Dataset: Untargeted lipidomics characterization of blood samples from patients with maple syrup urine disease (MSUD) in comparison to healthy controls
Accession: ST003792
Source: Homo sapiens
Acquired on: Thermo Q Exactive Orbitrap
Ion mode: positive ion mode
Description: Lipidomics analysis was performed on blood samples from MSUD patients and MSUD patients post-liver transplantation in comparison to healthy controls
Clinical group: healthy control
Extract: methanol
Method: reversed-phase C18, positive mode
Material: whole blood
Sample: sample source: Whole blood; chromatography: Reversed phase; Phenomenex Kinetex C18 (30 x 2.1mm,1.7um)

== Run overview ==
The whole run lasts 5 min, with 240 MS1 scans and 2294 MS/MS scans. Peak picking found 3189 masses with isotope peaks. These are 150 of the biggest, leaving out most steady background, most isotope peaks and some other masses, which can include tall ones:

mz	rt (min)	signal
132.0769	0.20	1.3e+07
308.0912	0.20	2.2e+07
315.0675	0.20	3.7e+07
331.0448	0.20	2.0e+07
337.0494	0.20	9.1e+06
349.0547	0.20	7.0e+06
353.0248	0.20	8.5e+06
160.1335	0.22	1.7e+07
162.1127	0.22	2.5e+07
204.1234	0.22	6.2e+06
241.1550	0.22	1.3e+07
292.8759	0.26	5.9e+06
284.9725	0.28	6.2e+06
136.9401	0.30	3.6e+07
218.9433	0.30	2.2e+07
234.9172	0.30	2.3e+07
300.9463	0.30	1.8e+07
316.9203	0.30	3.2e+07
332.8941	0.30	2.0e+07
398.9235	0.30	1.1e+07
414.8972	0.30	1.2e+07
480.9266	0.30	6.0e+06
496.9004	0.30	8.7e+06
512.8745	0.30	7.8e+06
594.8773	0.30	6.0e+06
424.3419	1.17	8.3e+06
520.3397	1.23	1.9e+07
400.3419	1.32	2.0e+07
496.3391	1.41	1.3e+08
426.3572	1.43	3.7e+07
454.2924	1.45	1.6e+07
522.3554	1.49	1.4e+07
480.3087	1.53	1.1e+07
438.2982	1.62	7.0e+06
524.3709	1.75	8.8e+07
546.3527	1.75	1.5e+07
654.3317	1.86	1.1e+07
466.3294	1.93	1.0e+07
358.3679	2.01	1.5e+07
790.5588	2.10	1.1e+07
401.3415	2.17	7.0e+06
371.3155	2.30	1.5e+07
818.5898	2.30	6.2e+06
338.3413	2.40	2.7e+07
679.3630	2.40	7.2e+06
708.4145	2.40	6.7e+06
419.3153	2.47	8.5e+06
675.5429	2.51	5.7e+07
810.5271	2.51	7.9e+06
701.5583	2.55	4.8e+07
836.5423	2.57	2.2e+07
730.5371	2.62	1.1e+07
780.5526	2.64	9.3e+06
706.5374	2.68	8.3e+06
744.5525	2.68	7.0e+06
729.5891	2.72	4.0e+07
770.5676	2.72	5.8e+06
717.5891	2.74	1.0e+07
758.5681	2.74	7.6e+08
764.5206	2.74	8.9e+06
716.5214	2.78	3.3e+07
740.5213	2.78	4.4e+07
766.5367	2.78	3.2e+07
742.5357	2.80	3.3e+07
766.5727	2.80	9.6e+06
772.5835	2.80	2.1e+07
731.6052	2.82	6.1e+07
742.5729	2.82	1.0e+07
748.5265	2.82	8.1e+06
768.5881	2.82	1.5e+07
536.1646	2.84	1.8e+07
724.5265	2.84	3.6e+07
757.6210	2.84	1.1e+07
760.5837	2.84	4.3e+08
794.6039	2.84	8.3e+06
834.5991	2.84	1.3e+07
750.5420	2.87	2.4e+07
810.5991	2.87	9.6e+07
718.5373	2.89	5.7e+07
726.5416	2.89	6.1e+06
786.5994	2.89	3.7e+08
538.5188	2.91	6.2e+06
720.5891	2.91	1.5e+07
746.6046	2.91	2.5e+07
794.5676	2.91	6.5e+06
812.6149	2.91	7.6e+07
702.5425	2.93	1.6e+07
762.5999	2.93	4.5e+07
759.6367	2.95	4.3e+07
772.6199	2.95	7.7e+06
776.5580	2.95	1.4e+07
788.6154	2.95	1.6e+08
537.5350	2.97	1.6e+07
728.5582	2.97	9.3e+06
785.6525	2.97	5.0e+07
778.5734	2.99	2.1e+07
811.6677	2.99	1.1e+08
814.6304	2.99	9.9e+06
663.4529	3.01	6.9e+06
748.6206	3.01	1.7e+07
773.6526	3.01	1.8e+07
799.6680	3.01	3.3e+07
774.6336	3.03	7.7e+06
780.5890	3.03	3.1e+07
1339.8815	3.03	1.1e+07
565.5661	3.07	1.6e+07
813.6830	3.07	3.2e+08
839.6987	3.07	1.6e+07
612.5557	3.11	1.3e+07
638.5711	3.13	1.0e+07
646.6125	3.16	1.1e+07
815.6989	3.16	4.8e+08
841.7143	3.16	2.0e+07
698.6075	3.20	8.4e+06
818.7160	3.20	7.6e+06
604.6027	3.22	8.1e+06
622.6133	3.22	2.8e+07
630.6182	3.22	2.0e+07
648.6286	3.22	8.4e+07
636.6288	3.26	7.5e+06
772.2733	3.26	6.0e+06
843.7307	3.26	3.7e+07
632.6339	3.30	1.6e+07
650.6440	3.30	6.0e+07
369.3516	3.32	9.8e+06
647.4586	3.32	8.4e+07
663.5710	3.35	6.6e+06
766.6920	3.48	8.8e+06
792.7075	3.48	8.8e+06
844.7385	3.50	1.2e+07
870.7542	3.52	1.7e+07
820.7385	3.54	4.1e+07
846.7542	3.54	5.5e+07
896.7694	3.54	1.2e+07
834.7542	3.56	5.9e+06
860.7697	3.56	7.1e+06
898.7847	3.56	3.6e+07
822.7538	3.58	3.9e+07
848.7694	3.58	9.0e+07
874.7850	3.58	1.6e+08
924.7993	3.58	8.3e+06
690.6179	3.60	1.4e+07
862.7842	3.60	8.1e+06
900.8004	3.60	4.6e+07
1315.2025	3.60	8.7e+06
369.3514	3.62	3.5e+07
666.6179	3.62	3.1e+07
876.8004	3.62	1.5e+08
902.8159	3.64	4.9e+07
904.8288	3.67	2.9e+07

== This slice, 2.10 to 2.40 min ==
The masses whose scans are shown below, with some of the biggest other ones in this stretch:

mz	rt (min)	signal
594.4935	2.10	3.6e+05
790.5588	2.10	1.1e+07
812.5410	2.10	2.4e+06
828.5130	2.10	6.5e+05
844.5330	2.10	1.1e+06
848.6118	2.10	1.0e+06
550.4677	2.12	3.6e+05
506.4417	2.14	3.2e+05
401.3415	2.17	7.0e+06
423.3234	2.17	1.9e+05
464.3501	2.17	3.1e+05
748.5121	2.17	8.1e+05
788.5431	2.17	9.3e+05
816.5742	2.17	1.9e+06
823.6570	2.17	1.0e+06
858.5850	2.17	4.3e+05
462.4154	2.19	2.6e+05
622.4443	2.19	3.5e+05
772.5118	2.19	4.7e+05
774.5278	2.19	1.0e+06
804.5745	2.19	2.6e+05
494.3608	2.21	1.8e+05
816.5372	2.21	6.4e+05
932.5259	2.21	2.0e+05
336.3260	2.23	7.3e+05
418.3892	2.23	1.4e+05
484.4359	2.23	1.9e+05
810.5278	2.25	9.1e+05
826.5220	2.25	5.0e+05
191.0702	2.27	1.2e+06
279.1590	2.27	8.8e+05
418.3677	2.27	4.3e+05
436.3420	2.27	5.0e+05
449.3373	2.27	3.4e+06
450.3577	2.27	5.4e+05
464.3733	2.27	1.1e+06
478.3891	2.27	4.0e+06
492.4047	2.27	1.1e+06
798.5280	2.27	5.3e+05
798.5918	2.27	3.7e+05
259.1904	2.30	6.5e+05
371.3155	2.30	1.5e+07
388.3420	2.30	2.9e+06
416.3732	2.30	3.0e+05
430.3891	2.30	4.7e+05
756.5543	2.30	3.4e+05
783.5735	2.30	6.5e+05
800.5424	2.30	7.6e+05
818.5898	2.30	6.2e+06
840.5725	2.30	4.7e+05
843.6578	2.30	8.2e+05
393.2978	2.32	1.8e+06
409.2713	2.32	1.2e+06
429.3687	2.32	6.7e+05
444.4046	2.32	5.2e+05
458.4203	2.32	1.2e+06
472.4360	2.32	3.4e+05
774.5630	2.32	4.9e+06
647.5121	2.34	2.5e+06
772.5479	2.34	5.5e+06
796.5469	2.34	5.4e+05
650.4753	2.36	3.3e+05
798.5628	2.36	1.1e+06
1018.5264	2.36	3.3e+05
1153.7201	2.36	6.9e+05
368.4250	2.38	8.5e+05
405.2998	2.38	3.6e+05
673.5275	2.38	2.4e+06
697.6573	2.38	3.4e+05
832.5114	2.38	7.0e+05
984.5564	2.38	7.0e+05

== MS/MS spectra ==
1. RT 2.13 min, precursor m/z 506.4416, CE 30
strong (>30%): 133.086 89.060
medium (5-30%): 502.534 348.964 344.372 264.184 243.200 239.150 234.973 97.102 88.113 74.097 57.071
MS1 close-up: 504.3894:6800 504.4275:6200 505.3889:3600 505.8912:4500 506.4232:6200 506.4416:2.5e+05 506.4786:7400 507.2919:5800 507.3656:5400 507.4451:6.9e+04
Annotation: Unknown.

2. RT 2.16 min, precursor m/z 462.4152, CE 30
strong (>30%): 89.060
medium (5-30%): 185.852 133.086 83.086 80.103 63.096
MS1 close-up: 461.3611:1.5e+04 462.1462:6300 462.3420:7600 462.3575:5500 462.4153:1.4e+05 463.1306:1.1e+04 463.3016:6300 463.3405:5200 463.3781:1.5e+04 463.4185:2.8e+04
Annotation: Tentative composition C26H56NO5+.
Fragment ions:
83.086 = C6H11+
Structure candidates for C26H52O5 [M+NH4]+, most likely first:
2-[2-[2-(2-octadec-9-enoxyethoxy)ethoxy]ethoxy]ethanol, CCCCCCCCC=CCCCCCCCCOCCOCCOCCOCCO, p=0.22
2-[2-(2-decoxyethoxy)ethoxy]ethyl decanoate, CCCCCCCCCCOCCOCCOCCOC(=O)CCCCCCCCC, p=0.04
none of these, p=0.74

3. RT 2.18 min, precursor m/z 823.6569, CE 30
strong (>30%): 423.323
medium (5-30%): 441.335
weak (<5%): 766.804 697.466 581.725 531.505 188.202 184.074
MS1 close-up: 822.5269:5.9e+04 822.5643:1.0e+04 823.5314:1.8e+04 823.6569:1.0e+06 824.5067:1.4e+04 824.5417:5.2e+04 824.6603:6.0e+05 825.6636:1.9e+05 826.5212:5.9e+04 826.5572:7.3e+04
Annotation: The ion is C54H88NaO4+. This ion alone may not settle the call.

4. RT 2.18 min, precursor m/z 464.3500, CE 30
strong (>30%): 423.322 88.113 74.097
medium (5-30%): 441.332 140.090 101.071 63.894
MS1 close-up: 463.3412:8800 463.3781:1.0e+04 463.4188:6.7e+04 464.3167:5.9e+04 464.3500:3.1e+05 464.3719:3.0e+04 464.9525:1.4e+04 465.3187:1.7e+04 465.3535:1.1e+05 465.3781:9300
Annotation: No confident match or formula.

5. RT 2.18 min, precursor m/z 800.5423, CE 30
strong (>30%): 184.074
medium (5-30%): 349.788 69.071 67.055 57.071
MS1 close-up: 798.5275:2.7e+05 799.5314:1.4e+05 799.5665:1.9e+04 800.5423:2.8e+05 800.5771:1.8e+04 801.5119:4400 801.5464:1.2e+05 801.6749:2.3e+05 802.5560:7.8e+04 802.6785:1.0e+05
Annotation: Tentative composition C43H79NO10P+. This scan alone may not settle the call.
Fragment ions:
57.071 = C4H9+
67.055 = C5H7+
69.071 = C5H9+
184.074 = C5H15NO4P+

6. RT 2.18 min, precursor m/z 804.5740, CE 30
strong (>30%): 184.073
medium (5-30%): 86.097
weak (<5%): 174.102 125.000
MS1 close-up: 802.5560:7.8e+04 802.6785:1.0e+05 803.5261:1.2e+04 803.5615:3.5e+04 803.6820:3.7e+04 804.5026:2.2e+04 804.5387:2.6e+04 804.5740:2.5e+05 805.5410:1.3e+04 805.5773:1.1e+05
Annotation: Tentative composition C43H83NO10P+.
Fragment ions:
86.097 = C5H12N+
184.073 = C5H15NO4P+

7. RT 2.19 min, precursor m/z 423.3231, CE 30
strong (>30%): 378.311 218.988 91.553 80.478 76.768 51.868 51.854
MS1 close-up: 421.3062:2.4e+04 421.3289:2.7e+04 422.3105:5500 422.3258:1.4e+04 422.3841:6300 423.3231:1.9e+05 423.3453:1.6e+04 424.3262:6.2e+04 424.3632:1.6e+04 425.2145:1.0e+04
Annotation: The ion is C27H44NaO2+. This ion alone may not settle the call. Some main peaks are unassigned, so the spectrum may be mixed.

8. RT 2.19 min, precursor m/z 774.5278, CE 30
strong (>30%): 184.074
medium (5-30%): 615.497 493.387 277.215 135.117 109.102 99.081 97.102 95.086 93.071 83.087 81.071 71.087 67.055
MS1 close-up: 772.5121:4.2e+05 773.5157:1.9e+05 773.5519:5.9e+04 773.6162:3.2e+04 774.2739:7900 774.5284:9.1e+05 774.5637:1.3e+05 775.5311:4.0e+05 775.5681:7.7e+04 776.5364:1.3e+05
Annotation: C41H77NO10P+; most likely C41H76NO10P as [M+H]+. No structure assigned. Likely class: Glycerophospholipids.
Fragment ions:
67.055 = C5H7+
71.087 = C5H11+
81.071 = C6H9+
83.087 = C6H11+
93.071 = C7H9+
95.086 = C7H11+
97.102 = C7H13+
99.081 = C6H11O+
109.102 = C8H13+
135.117 = C10H15+
184.074 = C5H15NO4P+

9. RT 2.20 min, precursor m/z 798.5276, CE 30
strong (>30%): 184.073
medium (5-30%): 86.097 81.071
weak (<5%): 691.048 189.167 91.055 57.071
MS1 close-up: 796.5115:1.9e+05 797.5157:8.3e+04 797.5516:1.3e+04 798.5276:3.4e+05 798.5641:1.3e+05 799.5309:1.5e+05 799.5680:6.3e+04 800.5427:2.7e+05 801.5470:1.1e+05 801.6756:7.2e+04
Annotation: C43H77NO10P+; most likely C43H76NO10P as [M+H]+. No structure assigned. This scan alone may not settle the call.
Fragment ions:
81.071 = C6H9+
86.097 = C5H12N+
184.073 = C5H15NO4P+

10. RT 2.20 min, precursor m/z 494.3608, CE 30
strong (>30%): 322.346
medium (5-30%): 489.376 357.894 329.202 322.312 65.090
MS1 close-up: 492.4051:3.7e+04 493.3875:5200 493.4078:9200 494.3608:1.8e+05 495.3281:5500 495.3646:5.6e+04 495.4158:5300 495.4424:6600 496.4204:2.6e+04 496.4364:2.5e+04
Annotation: The ion is C25H53NO6P+. This scan alone may not settle the call.

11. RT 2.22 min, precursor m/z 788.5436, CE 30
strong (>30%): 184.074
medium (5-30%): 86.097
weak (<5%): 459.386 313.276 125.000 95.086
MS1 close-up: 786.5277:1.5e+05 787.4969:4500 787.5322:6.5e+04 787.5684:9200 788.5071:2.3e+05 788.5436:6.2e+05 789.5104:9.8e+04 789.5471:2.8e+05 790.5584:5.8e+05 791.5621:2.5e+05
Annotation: Likely the lipid PS 36:2 (C42H78NO10P, [M+H]+).
Fragment ions:
86.097 = C5H12N+
184.074 = C5H15NO4P+

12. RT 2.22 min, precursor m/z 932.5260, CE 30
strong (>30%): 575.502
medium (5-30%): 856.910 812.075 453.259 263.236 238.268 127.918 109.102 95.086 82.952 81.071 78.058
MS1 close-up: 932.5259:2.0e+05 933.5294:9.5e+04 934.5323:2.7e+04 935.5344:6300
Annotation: No annotation.

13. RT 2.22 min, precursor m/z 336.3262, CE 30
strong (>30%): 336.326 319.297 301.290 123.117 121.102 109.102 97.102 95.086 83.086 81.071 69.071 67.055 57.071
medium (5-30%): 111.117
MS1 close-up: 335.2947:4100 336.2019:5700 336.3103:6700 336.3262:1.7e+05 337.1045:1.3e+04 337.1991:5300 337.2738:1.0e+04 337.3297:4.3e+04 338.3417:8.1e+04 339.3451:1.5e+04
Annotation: The ion is C22H42NO+.
Fragment ions:
57.071 = C4H9+
67.055 = C5H7+
69.071 = C5H9+
81.071 = C6H9+
83.086 = C6H11+
95.086 = C7H11+
97.102 = C7H13+
109.102 = C8H13+
111.117 = C8H15+
121.102 = C9H13+
123.117 = C9H15+
301.290 = C22H37+ (loss of H2O + NH3)
336.326 = precursor

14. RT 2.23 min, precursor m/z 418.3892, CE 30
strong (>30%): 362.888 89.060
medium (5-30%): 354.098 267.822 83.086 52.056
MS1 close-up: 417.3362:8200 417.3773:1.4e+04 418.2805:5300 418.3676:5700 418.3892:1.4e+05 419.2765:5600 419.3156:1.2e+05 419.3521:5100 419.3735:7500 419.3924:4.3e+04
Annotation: C24H52NO4+; most likely C24H48O4 as [M+NH4]+. No structure assigned. This scan alone may not settle the call.
Fragment ions:
83.086 = C6H11+

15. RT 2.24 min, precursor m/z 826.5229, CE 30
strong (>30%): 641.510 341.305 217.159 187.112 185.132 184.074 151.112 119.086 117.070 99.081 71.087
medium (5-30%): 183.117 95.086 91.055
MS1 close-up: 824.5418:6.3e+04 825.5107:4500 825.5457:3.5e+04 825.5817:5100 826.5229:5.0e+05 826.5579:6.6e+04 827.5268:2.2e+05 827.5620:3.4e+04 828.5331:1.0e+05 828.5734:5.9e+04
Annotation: Likely the lipid PS 38:5;O (C44H76NO11P, [M+H]+).
Fragment ions:
71.087 = C5H11+
91.055 = C7H7+
95.086 = C7H11+
99.081 = C6H11O+
117.070 = C9H9+
119.086 = C9H11+
151.112 = C10H15O+
184.074 = C5H15NO4P+
187.112 = C13H15O+
217.159 = C15H21O+
641.510 = C41H70O3P+

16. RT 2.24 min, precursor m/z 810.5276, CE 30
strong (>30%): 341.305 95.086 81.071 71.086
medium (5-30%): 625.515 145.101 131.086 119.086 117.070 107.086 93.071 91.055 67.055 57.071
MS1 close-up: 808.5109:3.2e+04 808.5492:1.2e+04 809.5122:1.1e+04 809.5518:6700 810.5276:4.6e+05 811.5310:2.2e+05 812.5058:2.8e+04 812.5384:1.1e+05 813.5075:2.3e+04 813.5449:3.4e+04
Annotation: The ion is C44H77NO10P+. Likely class: Glycerophospholipids.
Fragment ions:
57.071 = C4H9+
67.055 = C5H7+
71.086 = C5H11+
81.071 = C6H9+
91.055 = C7H7+
93.071 = C7H9+
95.086 = C7H11+
107.086 = C8H11+
117.070 = C9H9+
119.086 = C9H11+
131.086 = C10H11+
145.101 = C11H13+

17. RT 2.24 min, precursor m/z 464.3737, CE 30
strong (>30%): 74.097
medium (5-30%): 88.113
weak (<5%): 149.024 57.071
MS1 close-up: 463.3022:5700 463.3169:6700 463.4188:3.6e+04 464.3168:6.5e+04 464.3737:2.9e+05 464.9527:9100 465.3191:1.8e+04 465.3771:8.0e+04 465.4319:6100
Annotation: Tentative composition C28H50NO4+.
Fragment ions:
74.097 = C4H12N+
88.113 = C5H14N+

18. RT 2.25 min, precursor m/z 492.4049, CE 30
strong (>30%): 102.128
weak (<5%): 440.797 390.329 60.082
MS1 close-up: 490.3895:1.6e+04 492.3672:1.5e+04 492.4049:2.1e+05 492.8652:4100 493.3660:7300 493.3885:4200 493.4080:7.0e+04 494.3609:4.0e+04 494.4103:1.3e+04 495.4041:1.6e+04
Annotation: Tentative composition C30H54NO4+.
Fragment ions:
60.082 = C3H10N+
102.128 = C6H16N+

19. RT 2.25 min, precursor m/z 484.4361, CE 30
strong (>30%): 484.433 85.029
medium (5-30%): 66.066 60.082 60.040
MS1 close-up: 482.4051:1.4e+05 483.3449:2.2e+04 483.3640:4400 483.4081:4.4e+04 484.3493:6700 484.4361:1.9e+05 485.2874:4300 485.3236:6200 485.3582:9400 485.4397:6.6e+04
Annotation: Tentative composition C29H58NO4+.
Fragment ions:
60.082 = C3H10N+
85.029 = C4H5O2+
484.433 = precursor

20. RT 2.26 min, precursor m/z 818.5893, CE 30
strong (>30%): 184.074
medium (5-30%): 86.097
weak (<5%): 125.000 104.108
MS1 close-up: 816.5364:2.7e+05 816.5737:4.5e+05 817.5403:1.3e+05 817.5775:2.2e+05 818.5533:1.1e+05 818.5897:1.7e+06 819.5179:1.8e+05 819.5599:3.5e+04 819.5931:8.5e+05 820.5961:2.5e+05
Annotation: A weak lead: PC 36:2;O2, C44H84NO10P, [M+H]+.
Fragment ions:
86.097 = C5H12N+
184.074 = C5H15NO4P+

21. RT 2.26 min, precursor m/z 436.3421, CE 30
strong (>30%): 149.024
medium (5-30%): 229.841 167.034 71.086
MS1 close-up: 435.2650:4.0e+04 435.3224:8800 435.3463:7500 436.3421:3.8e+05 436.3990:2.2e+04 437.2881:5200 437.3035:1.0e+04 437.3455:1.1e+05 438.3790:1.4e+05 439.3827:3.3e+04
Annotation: C26H46NO4+; most likely C26H42O4 as [M+NH4]+. No structure assigned. Likely class: Benzene and substituted derivatives.
Fragment ions:
71.086 = C5H11+
149.024 = C8H5O3+
Structure candidates for C26H42O4 [M+NH4]+, most likely first:
Dinonyl phthalate, CCCCCCCCCOC(=O)c1ccccc1C(=O)OCCCCCCCCC, p=0.11
Octyl decyl phthalate, CCCCCCCCCCOC(=O)c1ccccc1C(=O)OCCCCCCCC, p=0.05
1-O-heptyl 2-O-undecyl benzene-1,2-dicarboxylate, CCCCCCCCCCCOC(=O)c1ccccc1C(=O)OCCCCCCC, p=0.04
bis(2-ethylheptyl) benzene-1,2-dicarboxylate, CCCCCC(CC)COC(=O)c1ccccc1C(=O)OCC(CC)CCCCC, p=0.03
none of these, p=0.77

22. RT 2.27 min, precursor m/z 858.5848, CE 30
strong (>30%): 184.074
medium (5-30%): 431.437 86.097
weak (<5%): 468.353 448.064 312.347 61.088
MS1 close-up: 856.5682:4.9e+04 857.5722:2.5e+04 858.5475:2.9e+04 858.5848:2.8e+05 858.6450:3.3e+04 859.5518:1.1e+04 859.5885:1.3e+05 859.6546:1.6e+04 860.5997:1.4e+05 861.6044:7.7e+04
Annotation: [M+H]+ of C46H84NO11P; a weak lead is CCCCCC=CCC(O)C(O)CCCCCCCC(=O)OCC(COP(=O)([O-])OCC[N+](C)(C)C)OC(=O)CCCCCCCCCCc1oc(CCC)c(C)c1C or something close to it.
Fragment ions:
86.097 = C5H12N+
184.074 = C5H15NO4P+

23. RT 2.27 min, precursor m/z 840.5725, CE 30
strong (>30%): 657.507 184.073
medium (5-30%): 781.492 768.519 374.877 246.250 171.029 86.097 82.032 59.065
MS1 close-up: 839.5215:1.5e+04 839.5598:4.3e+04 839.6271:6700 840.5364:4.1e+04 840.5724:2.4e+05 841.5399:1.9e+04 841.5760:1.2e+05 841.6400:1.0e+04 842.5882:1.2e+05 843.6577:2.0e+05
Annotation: Elutes with scan 20, and the two masses fit one molecule, C44H84NO10P, as [M+H]+ there and [M+Na]+ here. That would make the ion C44H84NNaO10P+.
Fragment ions:
86.097 = C5H12N+
171.029 = C7H7O5+
657.507 = C41H70O4P+

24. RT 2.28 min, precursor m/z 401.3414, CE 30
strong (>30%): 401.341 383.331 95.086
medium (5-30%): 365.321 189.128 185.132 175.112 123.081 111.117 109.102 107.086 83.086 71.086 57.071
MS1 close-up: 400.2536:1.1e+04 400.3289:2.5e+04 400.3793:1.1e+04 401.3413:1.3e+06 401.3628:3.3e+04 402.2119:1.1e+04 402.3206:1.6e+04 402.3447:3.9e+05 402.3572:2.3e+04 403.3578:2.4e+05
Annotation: Elutes with scan 7, and together they fit one molecule, C27H44O2, as [M+Na]+ there and [M+H]+ here. Without that clue: No annotation.

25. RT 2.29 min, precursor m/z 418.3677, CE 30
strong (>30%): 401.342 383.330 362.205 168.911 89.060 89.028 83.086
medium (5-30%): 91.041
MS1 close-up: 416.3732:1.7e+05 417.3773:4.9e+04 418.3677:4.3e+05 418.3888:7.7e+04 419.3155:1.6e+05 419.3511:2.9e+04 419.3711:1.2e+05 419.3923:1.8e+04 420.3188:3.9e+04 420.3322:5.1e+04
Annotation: The ion is C27H48NO2+.

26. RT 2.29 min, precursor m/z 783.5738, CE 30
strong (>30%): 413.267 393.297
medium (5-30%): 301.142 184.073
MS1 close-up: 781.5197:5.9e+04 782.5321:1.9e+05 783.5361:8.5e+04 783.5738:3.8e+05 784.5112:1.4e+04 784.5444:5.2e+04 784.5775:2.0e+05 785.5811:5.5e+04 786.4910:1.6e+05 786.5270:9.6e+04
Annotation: C46H80NaO8+; most likely C46H80O8 as [M+Na]+. No structure assigned.

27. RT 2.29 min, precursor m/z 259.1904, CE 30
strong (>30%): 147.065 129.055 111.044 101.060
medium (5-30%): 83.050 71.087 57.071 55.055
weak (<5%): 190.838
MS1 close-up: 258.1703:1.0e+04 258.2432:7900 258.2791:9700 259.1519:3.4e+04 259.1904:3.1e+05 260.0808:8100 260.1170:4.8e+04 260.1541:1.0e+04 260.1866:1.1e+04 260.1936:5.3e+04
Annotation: [M+H]+ of C14H26O4; probably Mono(2-ethylhexyl) adipate, CCCCC(CC)COC(=O)CCCCC(=O)O or a near isomer. Likely class: Fatty Acyls.
Fragment ions:
55.055 = C4H7+
57.071 = C4H9+
71.087 = C5H11+
83.050 = C5H7O+
101.060 = C5H9O2+
111.044 = C6H7O2+
129.055 = C6H9O3+
147.065 = C6H11O4+
Structure candidates for C14H26O4 [M+H]+, most likely first:
Mono(2-ethylhexyl) adipate, CCCCC(CC)COC(=O)CCCCC(=O)O, p=0.32
Diisobutyl adipate, CC(C)COC(=O)CCCCC(=O)OCC(C)C, p=0.04
none of these, p=0.64

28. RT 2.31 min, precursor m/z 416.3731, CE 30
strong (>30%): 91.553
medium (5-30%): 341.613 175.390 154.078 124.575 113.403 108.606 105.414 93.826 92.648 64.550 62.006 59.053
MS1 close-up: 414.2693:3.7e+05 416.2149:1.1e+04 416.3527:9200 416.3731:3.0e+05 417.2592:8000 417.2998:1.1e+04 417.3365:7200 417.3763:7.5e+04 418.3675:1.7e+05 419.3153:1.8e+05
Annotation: Tentative composition C24H50NO4+. This scan alone may not settle the call. Some main peaks are unassigned, so the spectrum may be mixed.

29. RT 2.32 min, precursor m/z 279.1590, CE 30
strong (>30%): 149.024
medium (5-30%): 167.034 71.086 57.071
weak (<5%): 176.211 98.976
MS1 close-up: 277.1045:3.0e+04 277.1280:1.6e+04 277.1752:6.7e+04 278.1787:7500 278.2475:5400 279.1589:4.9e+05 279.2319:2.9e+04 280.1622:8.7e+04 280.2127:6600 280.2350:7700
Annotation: [M+H]+ of C16H22O4; a weak lead is MEHP, CCCCC(CC)COC(=O)c1ccccc1C(=O)O or something close to it.
Fragment ions:
57.071 = C4H9+
71.086 = C5H11+
149.024 = C8H5O3+
Structure candidates for C16H22O4 [M+H]+, most likely first:
MEHP, CCCCC(CC)COC(=O)c1ccccc1C(=O)O, p=0.49
Octyl hydrogen phthalate, CCCCCCCCOC(=O)c1ccccc1C(=O)O, p=0.04
none of these, p=0.47

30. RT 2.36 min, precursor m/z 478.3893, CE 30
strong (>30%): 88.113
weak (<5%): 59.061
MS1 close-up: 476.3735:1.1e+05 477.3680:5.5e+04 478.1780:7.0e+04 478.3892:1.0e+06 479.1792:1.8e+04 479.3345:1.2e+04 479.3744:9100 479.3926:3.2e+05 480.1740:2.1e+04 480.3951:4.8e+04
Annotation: Tentative composition C29H52NO4+.
Fragment ions:
88.113 = C5H14N+

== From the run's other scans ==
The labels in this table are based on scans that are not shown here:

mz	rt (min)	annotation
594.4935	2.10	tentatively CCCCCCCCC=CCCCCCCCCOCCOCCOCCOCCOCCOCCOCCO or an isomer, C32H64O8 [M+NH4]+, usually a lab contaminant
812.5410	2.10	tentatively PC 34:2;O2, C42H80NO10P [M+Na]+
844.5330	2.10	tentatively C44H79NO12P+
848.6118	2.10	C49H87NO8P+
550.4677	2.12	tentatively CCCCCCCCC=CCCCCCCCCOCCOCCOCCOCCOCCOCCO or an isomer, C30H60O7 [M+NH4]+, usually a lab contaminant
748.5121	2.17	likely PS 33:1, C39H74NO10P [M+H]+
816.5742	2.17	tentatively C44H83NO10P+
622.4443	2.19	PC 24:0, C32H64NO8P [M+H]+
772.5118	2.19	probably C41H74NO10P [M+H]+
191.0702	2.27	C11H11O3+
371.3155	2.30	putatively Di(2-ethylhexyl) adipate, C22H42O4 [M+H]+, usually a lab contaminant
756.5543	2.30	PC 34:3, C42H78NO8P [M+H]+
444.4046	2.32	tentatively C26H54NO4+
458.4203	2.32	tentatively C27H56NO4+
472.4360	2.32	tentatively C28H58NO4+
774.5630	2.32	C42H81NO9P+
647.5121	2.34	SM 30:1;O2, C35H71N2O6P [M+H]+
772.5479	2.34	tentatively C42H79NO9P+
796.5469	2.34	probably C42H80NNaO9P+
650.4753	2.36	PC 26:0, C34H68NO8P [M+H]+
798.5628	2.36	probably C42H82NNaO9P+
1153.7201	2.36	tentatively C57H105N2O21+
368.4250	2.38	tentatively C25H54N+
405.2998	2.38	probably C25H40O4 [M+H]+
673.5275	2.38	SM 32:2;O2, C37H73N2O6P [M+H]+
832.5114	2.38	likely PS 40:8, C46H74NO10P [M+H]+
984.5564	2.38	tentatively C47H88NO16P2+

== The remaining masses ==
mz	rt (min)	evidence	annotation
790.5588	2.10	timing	probably [M+H]+ of the molecule that gives 812.5410 (tentatively PC 34:2;O2)
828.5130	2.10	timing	probably [M+K]+ of the molecule that gives 812.5410 (tentatively PC 34:2;O2)
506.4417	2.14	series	likely an ethoxylated polymer, in a series with steps of C2H4O
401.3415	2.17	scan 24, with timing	probably [M+H]+ of the molecule that gives 423.3234 (C27H44O2)
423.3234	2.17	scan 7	probably C27H44NaO2+ (the spectrum may be mixed), which with 401.3415 and 823.6570 fits [M+Na]+ of C27H44O2
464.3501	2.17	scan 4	unassigned
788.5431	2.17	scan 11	likely PS 36:2, C42H78NO10P [M+H]+
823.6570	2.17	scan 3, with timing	probably [2M+Na]+ of the molecule that gives 423.3234 (C27H44O2)
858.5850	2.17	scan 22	tentatively CCCCCC=CCC(O)C(O)CCCCCCCC(=O)OCC(COP(=O)([O-])OCC[N+](C)(C)C)OC(=O)CCCCCCCCCCc1oc(CCC)c(C)c1C or an isomer, C46H84NO11P [M+H]+
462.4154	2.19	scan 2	tentatively C26H56NO5+, in a PEG-type series, so probably a contaminant
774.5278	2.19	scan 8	probably C41H76NO10P [M+H]+
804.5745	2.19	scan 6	tentatively C43H83NO10P+
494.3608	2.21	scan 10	probably C25H53NO6P+
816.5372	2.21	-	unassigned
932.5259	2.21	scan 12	unassigned
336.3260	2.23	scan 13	C22H42NO+
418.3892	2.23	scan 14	probably C24H48O4 [M+NH4]+
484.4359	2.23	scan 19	tentatively C29H58NO4+
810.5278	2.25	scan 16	C44H77NO10P+
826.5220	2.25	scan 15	likely PS 38:5;O, C44H76NO11P [M+H]+
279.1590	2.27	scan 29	tentatively MEHP or an isomer, C16H22O4 [M+H]+, usually a lab contaminant
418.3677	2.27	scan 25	probably C27H48NO2+
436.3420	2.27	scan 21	probably C26H42O4 [M+NH4]+
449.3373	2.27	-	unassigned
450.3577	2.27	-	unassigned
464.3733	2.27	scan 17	tentatively C28H50NO4+
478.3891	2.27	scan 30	tentatively C29H52NO4+
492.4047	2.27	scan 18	tentatively C30H54NO4+
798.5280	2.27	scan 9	probably C43H76NO10P [M+H]+
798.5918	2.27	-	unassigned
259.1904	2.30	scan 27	likely Mono(2-ethylhexyl) adipate or an isomer, C14H26O4 [M+H]+, usually a lab contaminant
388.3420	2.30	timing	probably [M+NH4]+ of the molecule that gives 371.3155 (putatively Di(2-ethylhexyl) adipate), usually a lab contaminant
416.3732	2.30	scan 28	tentatively C24H50NO4+ (the spectrum may be mixed)
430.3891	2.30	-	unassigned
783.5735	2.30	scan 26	probably C46H80O8 [M+Na]+
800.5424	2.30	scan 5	tentatively C43H79NO10P+
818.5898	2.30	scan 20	tentatively PC 36:2;O2, C44H84NO10P [M+H]+
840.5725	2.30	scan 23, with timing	probably [M+Na]+ of the molecule that gives 818.5898 (tentatively PC 36:2;O2)
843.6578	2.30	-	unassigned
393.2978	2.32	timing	probably [M+Na]+ of the molecule that gives 371.3155 (putatively Di(2-ethylhexyl) adipate), usually a lab contaminant
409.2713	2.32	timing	probably [M+K]+ of the molecule that gives 371.3155 (putatively Di(2-ethylhexyl) adipate), usually a lab contaminant
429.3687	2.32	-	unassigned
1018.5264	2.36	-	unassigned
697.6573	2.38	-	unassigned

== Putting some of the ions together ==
- At 2.10 min, 3 masses probably come from one molecule, tentatively PC 34:2;O2 (C42H80NO10P): 812.5410 [M+Na]+, 790.5588 [M+H]+ and 828.5130 [M+K]+.
- At 2.17 min, 3 masses probably come from one molecule, C27H44O2: 423.3234 [M+Na]+, 401.3415 [M+H]+ and 823.6570 [2M+Na]+.
- At 2.30 min, 4 masses probably come from one molecule, putatively Di(2-ethylhexyl) adipate (C22H42O4), usually a lab contaminant: 371.3155 [M+H]+, 393.2978 [M+Na]+, 388.3420 [M+NH4]+ and 409.2713 [M+K]+.
- At 2.30 min, 2 masses probably come from one molecule, tentatively PC 36:2;O2 (C44H84NO10P): 818.5898 [M+H]+ and 840.5725 [M+Na]+.